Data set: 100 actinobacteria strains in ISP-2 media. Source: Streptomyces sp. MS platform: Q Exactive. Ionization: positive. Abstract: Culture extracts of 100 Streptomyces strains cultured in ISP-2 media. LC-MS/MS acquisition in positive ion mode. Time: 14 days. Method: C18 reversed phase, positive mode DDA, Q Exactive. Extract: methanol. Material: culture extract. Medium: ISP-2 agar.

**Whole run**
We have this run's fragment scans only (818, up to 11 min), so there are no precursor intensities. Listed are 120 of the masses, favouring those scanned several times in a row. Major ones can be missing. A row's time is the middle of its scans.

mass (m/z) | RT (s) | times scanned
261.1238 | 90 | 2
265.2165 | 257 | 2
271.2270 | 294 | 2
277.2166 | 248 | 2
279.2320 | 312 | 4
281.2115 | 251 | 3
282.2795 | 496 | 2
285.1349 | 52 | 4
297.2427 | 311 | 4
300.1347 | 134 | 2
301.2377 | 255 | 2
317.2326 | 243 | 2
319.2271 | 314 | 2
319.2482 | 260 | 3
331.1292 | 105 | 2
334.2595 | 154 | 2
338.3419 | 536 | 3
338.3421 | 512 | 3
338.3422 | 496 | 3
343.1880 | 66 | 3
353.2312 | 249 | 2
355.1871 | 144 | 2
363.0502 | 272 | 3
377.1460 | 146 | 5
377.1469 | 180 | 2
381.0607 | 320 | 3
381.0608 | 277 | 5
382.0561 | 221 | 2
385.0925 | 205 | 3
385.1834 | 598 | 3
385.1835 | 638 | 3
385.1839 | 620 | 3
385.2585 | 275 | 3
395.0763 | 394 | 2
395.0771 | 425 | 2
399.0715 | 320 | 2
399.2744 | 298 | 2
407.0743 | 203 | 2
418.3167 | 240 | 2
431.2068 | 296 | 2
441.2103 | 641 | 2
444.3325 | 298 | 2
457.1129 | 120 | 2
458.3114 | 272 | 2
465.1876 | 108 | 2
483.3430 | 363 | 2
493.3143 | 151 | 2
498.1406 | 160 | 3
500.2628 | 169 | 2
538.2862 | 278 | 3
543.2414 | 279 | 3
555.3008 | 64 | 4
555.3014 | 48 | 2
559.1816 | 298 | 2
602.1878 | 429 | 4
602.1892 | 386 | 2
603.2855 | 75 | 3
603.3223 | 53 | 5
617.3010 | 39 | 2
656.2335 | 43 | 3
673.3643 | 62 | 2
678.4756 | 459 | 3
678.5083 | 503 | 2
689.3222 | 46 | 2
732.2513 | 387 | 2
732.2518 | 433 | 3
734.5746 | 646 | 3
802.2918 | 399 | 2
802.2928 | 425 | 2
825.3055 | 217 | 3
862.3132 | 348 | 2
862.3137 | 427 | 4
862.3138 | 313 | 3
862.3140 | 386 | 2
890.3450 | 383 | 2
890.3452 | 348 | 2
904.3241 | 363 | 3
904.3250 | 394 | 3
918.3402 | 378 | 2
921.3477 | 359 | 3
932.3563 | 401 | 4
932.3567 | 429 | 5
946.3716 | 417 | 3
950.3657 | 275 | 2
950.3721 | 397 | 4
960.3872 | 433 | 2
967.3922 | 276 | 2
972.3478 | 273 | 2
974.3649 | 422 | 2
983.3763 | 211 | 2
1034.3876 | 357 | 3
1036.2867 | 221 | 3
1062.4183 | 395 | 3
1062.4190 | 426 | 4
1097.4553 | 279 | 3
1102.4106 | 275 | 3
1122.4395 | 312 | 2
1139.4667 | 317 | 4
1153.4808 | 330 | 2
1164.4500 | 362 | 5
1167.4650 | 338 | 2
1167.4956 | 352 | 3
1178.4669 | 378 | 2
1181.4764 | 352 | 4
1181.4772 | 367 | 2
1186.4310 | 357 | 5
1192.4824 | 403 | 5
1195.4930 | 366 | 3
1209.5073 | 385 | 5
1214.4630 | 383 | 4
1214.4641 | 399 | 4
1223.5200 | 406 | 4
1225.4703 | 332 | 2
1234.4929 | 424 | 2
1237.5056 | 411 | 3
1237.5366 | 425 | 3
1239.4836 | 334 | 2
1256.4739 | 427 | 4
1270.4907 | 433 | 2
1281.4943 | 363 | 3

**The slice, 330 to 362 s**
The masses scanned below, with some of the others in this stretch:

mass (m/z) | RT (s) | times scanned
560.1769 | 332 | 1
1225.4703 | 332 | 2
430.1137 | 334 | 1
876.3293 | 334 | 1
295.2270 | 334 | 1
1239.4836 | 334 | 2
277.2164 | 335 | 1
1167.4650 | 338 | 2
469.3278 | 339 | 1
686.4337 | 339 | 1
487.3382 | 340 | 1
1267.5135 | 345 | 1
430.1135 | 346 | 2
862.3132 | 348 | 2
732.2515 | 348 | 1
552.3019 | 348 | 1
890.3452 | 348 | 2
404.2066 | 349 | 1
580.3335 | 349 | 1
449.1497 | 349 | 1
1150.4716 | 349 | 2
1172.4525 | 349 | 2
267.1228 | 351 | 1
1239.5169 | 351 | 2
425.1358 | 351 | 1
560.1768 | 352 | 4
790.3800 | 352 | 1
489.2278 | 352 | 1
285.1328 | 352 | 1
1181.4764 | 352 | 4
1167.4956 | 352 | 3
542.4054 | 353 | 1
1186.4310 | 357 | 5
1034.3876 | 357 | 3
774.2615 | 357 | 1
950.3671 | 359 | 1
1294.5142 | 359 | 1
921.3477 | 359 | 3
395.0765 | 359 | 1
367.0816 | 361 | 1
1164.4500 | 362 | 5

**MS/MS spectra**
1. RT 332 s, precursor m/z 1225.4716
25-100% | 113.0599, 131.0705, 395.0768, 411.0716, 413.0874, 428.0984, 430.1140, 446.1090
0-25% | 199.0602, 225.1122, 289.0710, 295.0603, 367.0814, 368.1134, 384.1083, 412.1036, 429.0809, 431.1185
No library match. No confident formula. Small ions: 131.0705 C6H11O3+, 113.0599 C6H9O2+.

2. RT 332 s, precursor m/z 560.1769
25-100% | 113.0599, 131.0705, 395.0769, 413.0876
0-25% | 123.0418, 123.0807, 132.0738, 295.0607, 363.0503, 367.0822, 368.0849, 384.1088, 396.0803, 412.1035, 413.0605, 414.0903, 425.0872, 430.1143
C27H30NO12+; most likely C27H29NO12 as [M+H]+. No structure assigned. Estimated probability 0.94.
Peaks:
  m/z 113.0599 C6H9O2+
  m/z 123.0807 C8H11O+
  m/z 131.0705 C6H11O3+
  m/z 295.0607 C17H11O5+
  m/z 367.0822 C20H15O7+
  m/z 384.1088 C20H18NO7+
  m/z 395.0769 C21H15O8+
  m/z 412.1035 C21H18NO8+
  m/z 413.0876 C21H17O9+
  m/z 425.0872 C22H17O9+
  m/z 430.1143 C21H20NO9+

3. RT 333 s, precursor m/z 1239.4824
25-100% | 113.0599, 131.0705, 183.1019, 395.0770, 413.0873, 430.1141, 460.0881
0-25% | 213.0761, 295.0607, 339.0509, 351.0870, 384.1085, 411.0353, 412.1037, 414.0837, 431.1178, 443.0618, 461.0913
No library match. No confident formula. Small ions: 131.0705 C6H11O3+, 113.0599 C6H9O2+.

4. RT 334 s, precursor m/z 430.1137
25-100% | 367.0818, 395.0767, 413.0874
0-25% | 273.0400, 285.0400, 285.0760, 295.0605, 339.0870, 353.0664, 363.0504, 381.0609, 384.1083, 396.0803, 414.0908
Ion formula C21H20NO9+; adduct and structure open. Estimated probability 0.99.
Peaks:
  m/z 285.0400 C15H9O6+
  m/z 285.0760 C16H13O5+
  m/z 295.0605 C17H11O5+
  m/z 339.0870 C19H15O6+
  m/z 363.0504 C20H11O7+
  m/z 367.0818 C20H15O7+
  m/z 381.0609 C20H13O8+
  m/z 395.0767 C21H15O8+
  m/z 413.0874 C21H17O9+

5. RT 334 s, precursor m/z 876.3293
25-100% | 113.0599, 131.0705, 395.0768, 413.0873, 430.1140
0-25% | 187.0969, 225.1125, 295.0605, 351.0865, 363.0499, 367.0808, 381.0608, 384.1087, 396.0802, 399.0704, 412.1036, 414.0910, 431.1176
Ion formula probably C42H54NO19+. Estimated probability 0.51.
Peaks:
  m/z 113.0599 C6H9O2+
  m/z 131.0705 C6H11O3+
  m/z 187.0969 C9H15O4+
  m/z 225.1125 C12H17O4+
  m/z 295.0605 C17H11O5+
  m/z 367.0808 C20H15O7+
  m/z 384.1087 C20H18NO7+
  m/z 395.0768 C21H15O8+
  m/z 399.0704 C20H15O9+
  m/z 412.1036 C21H18NO8+
  m/z 413.0873 C21H17O9+
  m/z 430.1140 C21H20NO9+

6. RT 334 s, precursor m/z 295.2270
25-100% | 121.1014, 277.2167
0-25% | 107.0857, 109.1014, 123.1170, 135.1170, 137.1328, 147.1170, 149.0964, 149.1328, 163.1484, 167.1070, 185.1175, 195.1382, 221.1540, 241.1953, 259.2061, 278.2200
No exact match. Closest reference: FA 18:3 ([M+H-H2O]+ 261.2213), shifted by +34.0055 (+H2O2). That gives C18H31O3+. The formula is firmer than the structure.
Peaks:
  m/z 107.0857 C8H11+
  m/z 109.1014 C8H13+
  m/z 121.1014 C9H13+
  m/z 123.1170 C9H15+
  m/z 135.1170 C10H15+
  m/z 137.1328 C10H17+
  m/z 147.1170 C11H15+
  m/z 149.0964 C10H13O+
  m/z 149.1328 C11H17+
  m/z 163.1484 C12H19+
  m/z 167.1070 C10H15O2+
  m/z 185.1175 C10H17O3+
  m/z 195.1382 C12H19O2+
  m/z 221.1540 C14H21O2+
  m/z 277.2167 C18H29O2+

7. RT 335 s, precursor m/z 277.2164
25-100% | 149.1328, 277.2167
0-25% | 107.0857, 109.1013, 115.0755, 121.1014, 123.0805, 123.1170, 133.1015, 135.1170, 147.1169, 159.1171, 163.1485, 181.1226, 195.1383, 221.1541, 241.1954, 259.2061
Ion formula C18H29O2+; adduct and structure open. Estimated probability 1.00.
Peaks:
  m/z 107.0857 C8H11+
  m/z 109.1013 C8H13+
  m/z 115.0755 C6H11O2+
  m/z 121.1014 C9H13+
  m/z 123.0805 C8H11O+
  m/z 123.1170 C9H15+
  m/z 133.1015 C10H13+
  m/z 135.1170 C10H15+
  m/z 147.1169 C11H15+
  m/z 149.1328 C11H17+
  m/z 159.1171 C12H15+
  m/z 163.1485 C12H19+
  m/z 181.1226 C11H17O2+
  m/z 195.1383 C12H19O2+
  m/z 221.1541 C14H21O2+
  m/z 241.1954 C18H25+
  m/z 259.2061 C18H27O+
  m/z 277.2167 C18H29O2+ precursor

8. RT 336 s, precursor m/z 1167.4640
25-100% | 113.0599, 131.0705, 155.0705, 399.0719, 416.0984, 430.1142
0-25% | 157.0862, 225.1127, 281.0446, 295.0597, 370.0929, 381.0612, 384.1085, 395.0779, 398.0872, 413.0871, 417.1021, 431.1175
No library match. No confident formula. Small ions: 155.0705 C8H11O3+, 131.0705 C6H11O3+, 113.0599 C6H9O2+.

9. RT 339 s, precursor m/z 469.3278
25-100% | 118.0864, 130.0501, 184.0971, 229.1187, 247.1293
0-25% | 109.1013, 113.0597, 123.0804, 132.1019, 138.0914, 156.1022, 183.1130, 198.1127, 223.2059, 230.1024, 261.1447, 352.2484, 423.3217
C25H45N2O6+; most likely C25H44N2O6 as [M+H]+. No structure assigned. Estimated probability 0.92.
Peaks:
  m/z 109.1013 C8H13+
  m/z 113.0597 C6H9O2+
  m/z 118.0864 C5H12NO2+
  m/z 123.0804 C8H11O+
  m/z 130.0501 C5H8NO3+
  m/z 132.1019 C6H14NO2+
  m/z 138.0914 C8H12NO+
  m/z 156.1022 C8H14NO2+
  m/z 183.1130 C9H15N2O2+
  m/z 184.0971 C9H14NO3+
  m/z 198.1127 C10H16NO3+
  m/z 223.2059 C15H27O+
  m/z 229.1187 C10H17N2O4+
  m/z 230.1024 C10H16NO5+
  m/z 247.1293 C10H19N2O5+
  m/z 261.1447 C11H21N2O5+
  m/z 352.2484 C20H34NO4+
  m/z 423.3217 C24H43N2O4+

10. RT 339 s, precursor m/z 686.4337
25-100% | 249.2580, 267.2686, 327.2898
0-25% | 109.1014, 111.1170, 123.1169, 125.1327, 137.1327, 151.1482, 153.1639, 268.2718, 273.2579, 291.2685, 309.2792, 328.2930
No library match. Candidate ion formulas, none certain: C32H64NO14+, score 0.46. Small ions: 137.1327 C10H17+, 111.1170 C8H15+.

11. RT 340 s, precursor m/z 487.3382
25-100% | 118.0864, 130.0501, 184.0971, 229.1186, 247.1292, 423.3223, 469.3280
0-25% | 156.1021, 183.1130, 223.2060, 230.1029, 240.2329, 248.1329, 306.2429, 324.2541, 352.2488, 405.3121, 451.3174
C25H47N2O7+; most likely C25H46N2O7 as [M+H]+. No structure assigned. Estimated probability 0.99.
Possible structures for C25H46N2O7 [M+H]+ (probability):
  0.13 CCCCCCCCCCCCC(O)CC(=O)NC(CCC(=O)NC(C(=O)O)C(C)C)C(=O)O (in silico)
  0.87 something else
Peaks:
  m/z 118.0864 C5H12NO2+
  m/z 130.0501 C5H8NO3+
  m/z 156.1021 C8H14NO2+
  m/z 183.1130 C9H15N2O2+
  m/z 184.0971 C9H14NO3+
  m/z 223.2060 C15H27O+
  m/z 229.1186 C10H17N2O4+
  m/z 230.1029 C10H16NO5+
  m/z 240.2329 C15H30NO+
  m/z 247.1292 C10H19N2O5+
  m/z 306.2429 C19H32NO2+
  m/z 324.2541 C19H34NO3+
  m/z 352.2488 C20H34NO4+
  m/z 405.3121 C24H41N2O3+
  m/z 423.3223 C24H43N2O4+
  m/z 451.3174 C25H43N2O5+
  m/z 469.3280 C25H45N2O6+

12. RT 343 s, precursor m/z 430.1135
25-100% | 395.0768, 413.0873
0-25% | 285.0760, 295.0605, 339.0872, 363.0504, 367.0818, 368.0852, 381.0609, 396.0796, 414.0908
Ion formula C21H20NO9+; adduct and structure open. Estimated probability 0.99. Class: Tetracyclines.
Peaks:
  m/z 285.0760 C16H13O5+
  m/z 295.0605 C17H11O5+
  m/z 363.0504 C20H11O7+
  m/z 367.0818 C20H15O7+
  m/z 381.0609 C20H13O8+
  m/z 395.0768 C21H15O8+
  m/z 413.0873 C21H17O9+

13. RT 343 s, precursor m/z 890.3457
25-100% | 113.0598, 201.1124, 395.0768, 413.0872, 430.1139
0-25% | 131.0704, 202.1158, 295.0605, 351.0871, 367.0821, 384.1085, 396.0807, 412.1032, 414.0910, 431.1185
Ion formula C43H56NO19+; adduct and structure open. Estimated probability 0.97.
Peaks:
  m/z 113.0598 C6H9O2+
  m/z 131.0704 C6H11O3+
  m/z 201.1124 C10H17O4+
  m/z 295.0605 C17H11O5+
  m/z 351.0871 C20H15O6+
  m/z 367.0821 C20H15O7+
  m/z 384.1085 C20H18NO7+
  m/z 395.0768 C21H15O8+
  m/z 412.1032 C21H18NO8+
  m/z 413.0872 C21H17O9+
  m/z 430.1139 C21H20NO9+

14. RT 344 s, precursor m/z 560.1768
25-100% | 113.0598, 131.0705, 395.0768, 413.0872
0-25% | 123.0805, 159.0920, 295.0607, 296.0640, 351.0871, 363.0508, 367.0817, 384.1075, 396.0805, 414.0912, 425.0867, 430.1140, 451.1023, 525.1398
C27H30NO12+; most likely C27H29NO12 as [M+H]+. No structure assigned. Estimated probability 0.94.
Peaks:
  m/z 113.0598 C6H9O2+
  m/z 131.0705 C6H11O3+
  m/z 295.0607 C17H11O5+
  m/z 351.0871 C20H15O6+
  m/z 367.0817 C20H15O7+
  m/z 384.1075 C20H18NO7+
  m/z 395.0768 C21H15O8+
  m/z 413.0872 C21H17O9+
  m/z 425.0867 C22H17O9+
  m/z 430.1140 C21H20NO9+
  m/z 525.1398 C27H25O11+

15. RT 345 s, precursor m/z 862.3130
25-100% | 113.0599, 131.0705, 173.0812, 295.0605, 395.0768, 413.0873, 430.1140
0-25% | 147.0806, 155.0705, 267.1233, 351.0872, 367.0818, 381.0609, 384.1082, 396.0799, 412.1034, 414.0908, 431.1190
Ion formula C41H52NO19+; adduct and structure open. Estimated probability 0.99.
Peaks:
  m/z 113.0599 C6H9O2+
  m/z 131.0705 C6H11O3+
  m/z 147.0806 C10H11O+
  m/z 155.0705 C8H11O3+
  m/z 173.0812 C8H13O4+
  m/z 267.1233 C14H19O5+
  m/z 295.0605 C17H11O5+
  m/z 351.0872 C20H15O6+
  m/z 367.0818 C20H15O7+
  m/z 384.1082 C20H18NO7+
  m/z 395.0768 C21H15O8+
  m/z 412.1034 C21H18NO8+
  m/z 413.0873 C21H17O9+
  m/z 430.1140 C21H20NO9+

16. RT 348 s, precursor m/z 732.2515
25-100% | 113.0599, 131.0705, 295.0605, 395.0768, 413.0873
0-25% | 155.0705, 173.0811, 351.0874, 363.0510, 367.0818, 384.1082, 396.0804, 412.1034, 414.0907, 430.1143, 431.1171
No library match. Candidate ion formulas, none certain: C35H42NO16+, score 0.43. Small ions: 155.0705 C8H11O3+, 131.0705 C6H11O3+, 113.0599 C6H9O2+.

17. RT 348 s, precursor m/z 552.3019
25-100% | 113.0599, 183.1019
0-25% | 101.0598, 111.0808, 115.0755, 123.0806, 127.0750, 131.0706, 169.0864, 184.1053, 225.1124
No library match. No confident formula. Small ions: 131.0706 C6H11O3+, 123.0806 C8H11O+, 115.0755 C6H11O2+, 113.0599 C6H9O2+, 111.0808 C7H11O+, 101.0598 C5H9O2+.

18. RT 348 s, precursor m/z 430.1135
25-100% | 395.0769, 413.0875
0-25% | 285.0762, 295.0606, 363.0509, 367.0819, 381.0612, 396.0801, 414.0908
Ion formula C21H20NO9+; adduct and structure open. Estimated probability 0.99. Class: Tetracyclines.
Peaks:
  m/z 285.0762 C16H13O5+
  m/z 295.0606 C17H11O5+
  m/z 363.0509 C20H11O7+
  m/z 367.0819 C20H15O7+
  m/z 381.0612 C20H13O8+
  m/z 395.0769 C21H15O8+
  m/z 413.0875 C21H17O9+

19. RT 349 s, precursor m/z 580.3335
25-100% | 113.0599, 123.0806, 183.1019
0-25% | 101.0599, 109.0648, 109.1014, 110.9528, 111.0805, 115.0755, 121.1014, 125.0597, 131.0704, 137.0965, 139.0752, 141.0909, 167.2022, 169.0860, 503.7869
Ion formula probably C27H50NO12+. Estimated probability 0.73.
Peaks:
  m/z 101.0599 C5H9O2+
  m/z 109.0648 C7H9O+
  m/z 109.1014 C8H13+
  m/z 111.0805 C7H11O+
  m/z 113.0599 C6H9O2+
  m/z 115.0755 C6H11O2+
  m/z 121.1014 C9H13+
  m/z 123.0806 C8H11O+
  m/z 125.0597 C7H9O2+
  m/z 131.0704 C6H11O3+
  m/z 137.0965 C9H13O+
  m/z 139.0752 C8H11O2+
  m/z 141.0909 C8H13O2+
  m/z 169.0860 C9H13O3+
  m/z 183.1019 C10H15O3+

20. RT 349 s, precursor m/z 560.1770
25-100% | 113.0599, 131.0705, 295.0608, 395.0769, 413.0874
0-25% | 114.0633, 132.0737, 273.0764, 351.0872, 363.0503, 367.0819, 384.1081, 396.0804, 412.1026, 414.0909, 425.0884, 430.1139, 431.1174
C27H30NO12+; most likely C27H29NO12 as [M+H]+. No structure assigned. Estimated probability 0.94.
Peaks:
  m/z 113.0599 C6H9O2+
  m/z 131.0705 C6H11O3+
  m/z 273.0764 C15H13O5+
  m/z 295.0608 C17H11O5+
  m/z 351.0872 C20H15O6+
  m/z 367.0819 C20H15O7+
  m/z 384.1081 C20H18NO7+
  m/z 395.0769 C21H15O8+
  m/z 412.1026 C21H18NO8+
  m/z 413.0874 C21H17O9+
  m/z 425.0884 C22H17O9+
  m/z 430.1139 C21H20NO9+

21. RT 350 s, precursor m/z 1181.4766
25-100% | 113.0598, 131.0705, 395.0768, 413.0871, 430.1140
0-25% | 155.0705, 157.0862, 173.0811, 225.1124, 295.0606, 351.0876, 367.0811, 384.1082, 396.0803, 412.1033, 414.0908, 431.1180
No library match. No confident formula. Small ions: 155.0705 C8H11O3+, 131.0705 C6H11O3+, 113.0598 C6H9O2+.

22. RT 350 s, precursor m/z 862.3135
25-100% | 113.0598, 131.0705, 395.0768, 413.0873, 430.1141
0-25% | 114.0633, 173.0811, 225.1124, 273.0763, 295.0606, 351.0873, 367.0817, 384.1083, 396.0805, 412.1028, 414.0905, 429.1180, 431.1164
Ion formula C41H52NO19+; adduct and structure open. Estimated probability 0.99.
Peaks:
  m/z 113.0598 C6H9O2+
  m/z 131.0705 C6H11O3+
  m/z 173.0811 C8H13O4+
  m/z 225.1124 C12H17O4+
  m/z 273.0763 C15H13O5+
  m/z 295.0606 C17H11O5+
  m/z 351.0873 C20H15O6+
  m/z 367.0817 C20H15O7+
  m/z 384.1083 C20H18NO7+
  m/z 395.0768 C21H15O8+
  m/z 412.1028 C21H18NO8+
  m/z 413.0873 C21H17O9+
  m/z 429.1180 C22H21O9+
  m/z 430.1141 C21H20NO9+

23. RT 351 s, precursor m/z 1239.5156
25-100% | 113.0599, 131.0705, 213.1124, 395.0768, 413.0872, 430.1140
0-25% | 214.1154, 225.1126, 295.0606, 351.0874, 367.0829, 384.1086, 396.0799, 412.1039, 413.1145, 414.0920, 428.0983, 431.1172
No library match. No confident formula. Small ions: 131.0705 C6H11O3+, 113.0599 C6H9O2+.

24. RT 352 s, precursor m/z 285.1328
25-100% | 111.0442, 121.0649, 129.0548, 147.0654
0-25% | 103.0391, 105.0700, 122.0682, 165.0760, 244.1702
C14H21O6+; most likely C14H20O6 as [M+H]+. No structure assigned. Estimated probability 0.95.
Peaks:
  m/z 103.0391 C4H7O3+
  m/z 105.0700 C8H9+
  m/z 111.0442 C6H7O2+
  m/z 121.0649 C8H9O+
  m/z 129.0548 C6H9O3+
  m/z 147.0654 C6H11O4+
  m/z 165.0760 C6H13O5+

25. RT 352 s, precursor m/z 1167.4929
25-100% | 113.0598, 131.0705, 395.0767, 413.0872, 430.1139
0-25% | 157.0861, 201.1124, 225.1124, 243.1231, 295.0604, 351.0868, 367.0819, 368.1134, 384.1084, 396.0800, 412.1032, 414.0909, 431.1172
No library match. No confident formula. Small ions: 131.0705 C6H11O3+, 113.0598 C6H9O2+.

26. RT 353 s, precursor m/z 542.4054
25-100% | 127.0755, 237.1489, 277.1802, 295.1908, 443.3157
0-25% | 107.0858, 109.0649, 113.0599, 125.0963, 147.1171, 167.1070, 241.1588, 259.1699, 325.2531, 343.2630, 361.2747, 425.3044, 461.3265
Ion formula probably C30H56NO7+. Estimated probability 0.60.
Peaks:
  m/z 107.0858 C8H11+
  m/z 109.0649 C7H9O+
  m/z 113.0599 C6H9O2+
  m/z 125.0963 C8H13O+
  m/z 127.0755 C7H11O2+
  m/z 147.1171 C11H15+
  m/z 167.1070 C10H15O2+
  m/z 237.1489 C14H21O3+
  m/z 241.1588 C17H21O+
  m/z 259.1699 C17H23O2+
  m/z 277.1802 C17H25O3+
  m/z 295.1908 C17H27O4+
  m/z 425.3044 C28H41O3+
  m/z 443.3157 C28H43O4+
  m/z 461.3265 C28H45O5+

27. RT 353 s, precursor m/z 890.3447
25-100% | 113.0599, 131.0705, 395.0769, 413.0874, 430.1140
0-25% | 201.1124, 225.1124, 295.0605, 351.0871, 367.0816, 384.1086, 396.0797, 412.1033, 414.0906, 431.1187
Ion formula C43H56NO19+; adduct and structure open. Estimated probability 0.97.
Peaks:
  m/z 113.0599 C6H9O2+
  m/z 131.0705 C6H11O3+
  m/z 201.1124 C10H17O4+
  m/z 225.1124 C12H17O4+
  m/z 295.0605 C17H11O5+
  m/z 367.0816 C20H15O7+
  m/z 384.1086 C20H18NO7+
  m/z 395.0769 C21H15O8+
  m/z 412.1033 C21H18NO8+
  m/z 413.0874 C21H17O9+
  m/z 430.1140 C21H20NO9+

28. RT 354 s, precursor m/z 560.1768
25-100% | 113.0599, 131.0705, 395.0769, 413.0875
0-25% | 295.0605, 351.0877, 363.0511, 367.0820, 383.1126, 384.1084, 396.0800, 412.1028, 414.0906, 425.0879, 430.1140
C27H30NO12+; most likely C27H29NO12 as [M+H]+. No structure assigned. Estimated probability 0.94.
Peaks:
  m/z 113.0599 C6H9O2+
  m/z 131.0705 C6H11O3+
  m/z 295.0605 C17H11O5+
  m/z 351.0877 C20H15O6+
  m/z 367.0820 C20H15O7+
  m/z 384.1084 C20H18NO7+
  m/z 395.0769 C21H15O8+
  m/z 413.0875 C21H17O9+
  m/z 425.0879 C22H17O9+
  m/z 430.1140 C21H20NO9+

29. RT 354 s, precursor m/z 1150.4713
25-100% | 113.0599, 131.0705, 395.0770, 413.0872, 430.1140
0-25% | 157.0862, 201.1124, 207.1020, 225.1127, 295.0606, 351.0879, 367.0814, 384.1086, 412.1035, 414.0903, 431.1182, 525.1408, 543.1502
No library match. No confident formula. Small ions: 157.0862 C8H13O3+, 131.0705 C6H11O3+, 113.0599 C6H9O2+.

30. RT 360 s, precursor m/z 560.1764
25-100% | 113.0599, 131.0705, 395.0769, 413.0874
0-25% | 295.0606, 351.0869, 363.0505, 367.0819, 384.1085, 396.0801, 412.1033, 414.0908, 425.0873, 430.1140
C27H30NO12+; most likely C27H29NO12 as [M+H]+. No structure assigned. Estimated probability 0.94.
Peaks:
  m/z 113.0599 C6H9O2+
  m/z 131.0705 C6H11O3+
  m/z 295.0606 C17H11O5+
  m/z 351.0869 C20H15O6+
  m/z 367.0819 C20H15O7+
  m/z 384.1085 C20H18NO7+
  m/z 395.0769 C21H15O8+
  m/z 412.1033 C21H18NO8+
  m/z 413.0874 C21H17O9+
  m/z 425.0873 C22H17O9+
  m/z 430.1140 C21H20NO9+

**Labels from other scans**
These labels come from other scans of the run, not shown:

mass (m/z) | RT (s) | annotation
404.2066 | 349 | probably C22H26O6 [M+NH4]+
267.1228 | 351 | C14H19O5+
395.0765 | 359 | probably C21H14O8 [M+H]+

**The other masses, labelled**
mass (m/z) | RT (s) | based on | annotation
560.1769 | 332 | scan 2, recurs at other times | probably C27H29NO12 [M+H]+ (perhaps background, or a peak's tail)
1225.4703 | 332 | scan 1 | no label
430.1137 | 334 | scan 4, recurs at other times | C21H20NO9+ (perhaps background, or a peak's tail)
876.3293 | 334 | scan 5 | tentatively C42H54NO19+
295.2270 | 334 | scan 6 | C18H31O3+
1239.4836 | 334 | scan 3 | no label
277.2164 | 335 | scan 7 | C18H29O2+
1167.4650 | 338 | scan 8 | no label
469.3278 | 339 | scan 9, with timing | probably [M+H-H2O]+ of the molecule that gives 487.3382 (C25H46N2O7)
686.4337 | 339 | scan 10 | no label
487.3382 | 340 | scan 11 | probably C25H46N2O7 [M+H]+
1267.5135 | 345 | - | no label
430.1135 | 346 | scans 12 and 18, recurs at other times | C21H20NO9+ (perhaps background, or a peak's tail)
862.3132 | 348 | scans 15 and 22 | C41H52NO19+
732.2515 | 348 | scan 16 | no label
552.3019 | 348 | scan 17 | no label
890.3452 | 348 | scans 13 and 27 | C43H56NO19+
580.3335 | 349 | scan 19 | tentatively C27H50NO12+
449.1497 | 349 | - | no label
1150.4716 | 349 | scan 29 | no label
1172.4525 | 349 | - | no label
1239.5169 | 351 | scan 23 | no label
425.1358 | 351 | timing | probably [M+K]+ of the molecule that gives 404.2066 (C22H26O6)
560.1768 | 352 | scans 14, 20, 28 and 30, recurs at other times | probably C27H29NO12 [M+H]+ (perhaps background, or a peak's tail)
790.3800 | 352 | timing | probably [2M+NH4]+ of the molecule that gives 404.2066 (C22H26O6)
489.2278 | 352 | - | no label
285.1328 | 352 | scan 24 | probably C14H20O6 [M+H]+
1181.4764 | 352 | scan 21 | no label
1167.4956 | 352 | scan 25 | no label
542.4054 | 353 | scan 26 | tentatively C30H56NO7+
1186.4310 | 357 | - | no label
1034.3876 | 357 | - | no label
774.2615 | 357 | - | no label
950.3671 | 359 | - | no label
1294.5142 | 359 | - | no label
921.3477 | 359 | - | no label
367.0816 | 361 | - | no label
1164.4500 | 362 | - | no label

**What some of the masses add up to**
- At 340 s, 2 masses probably come from one molecule, C25H46N2O7: 487.3382 [M+H]+ and 469.3278 [M+H-H2O]+.
- At 349 s, 3 masses probably come from one molecule, C22H26O6: 404.2066 [M+NH4]+, 425.1358 [M+K]+ and 790.3800 [2M+NH4]+.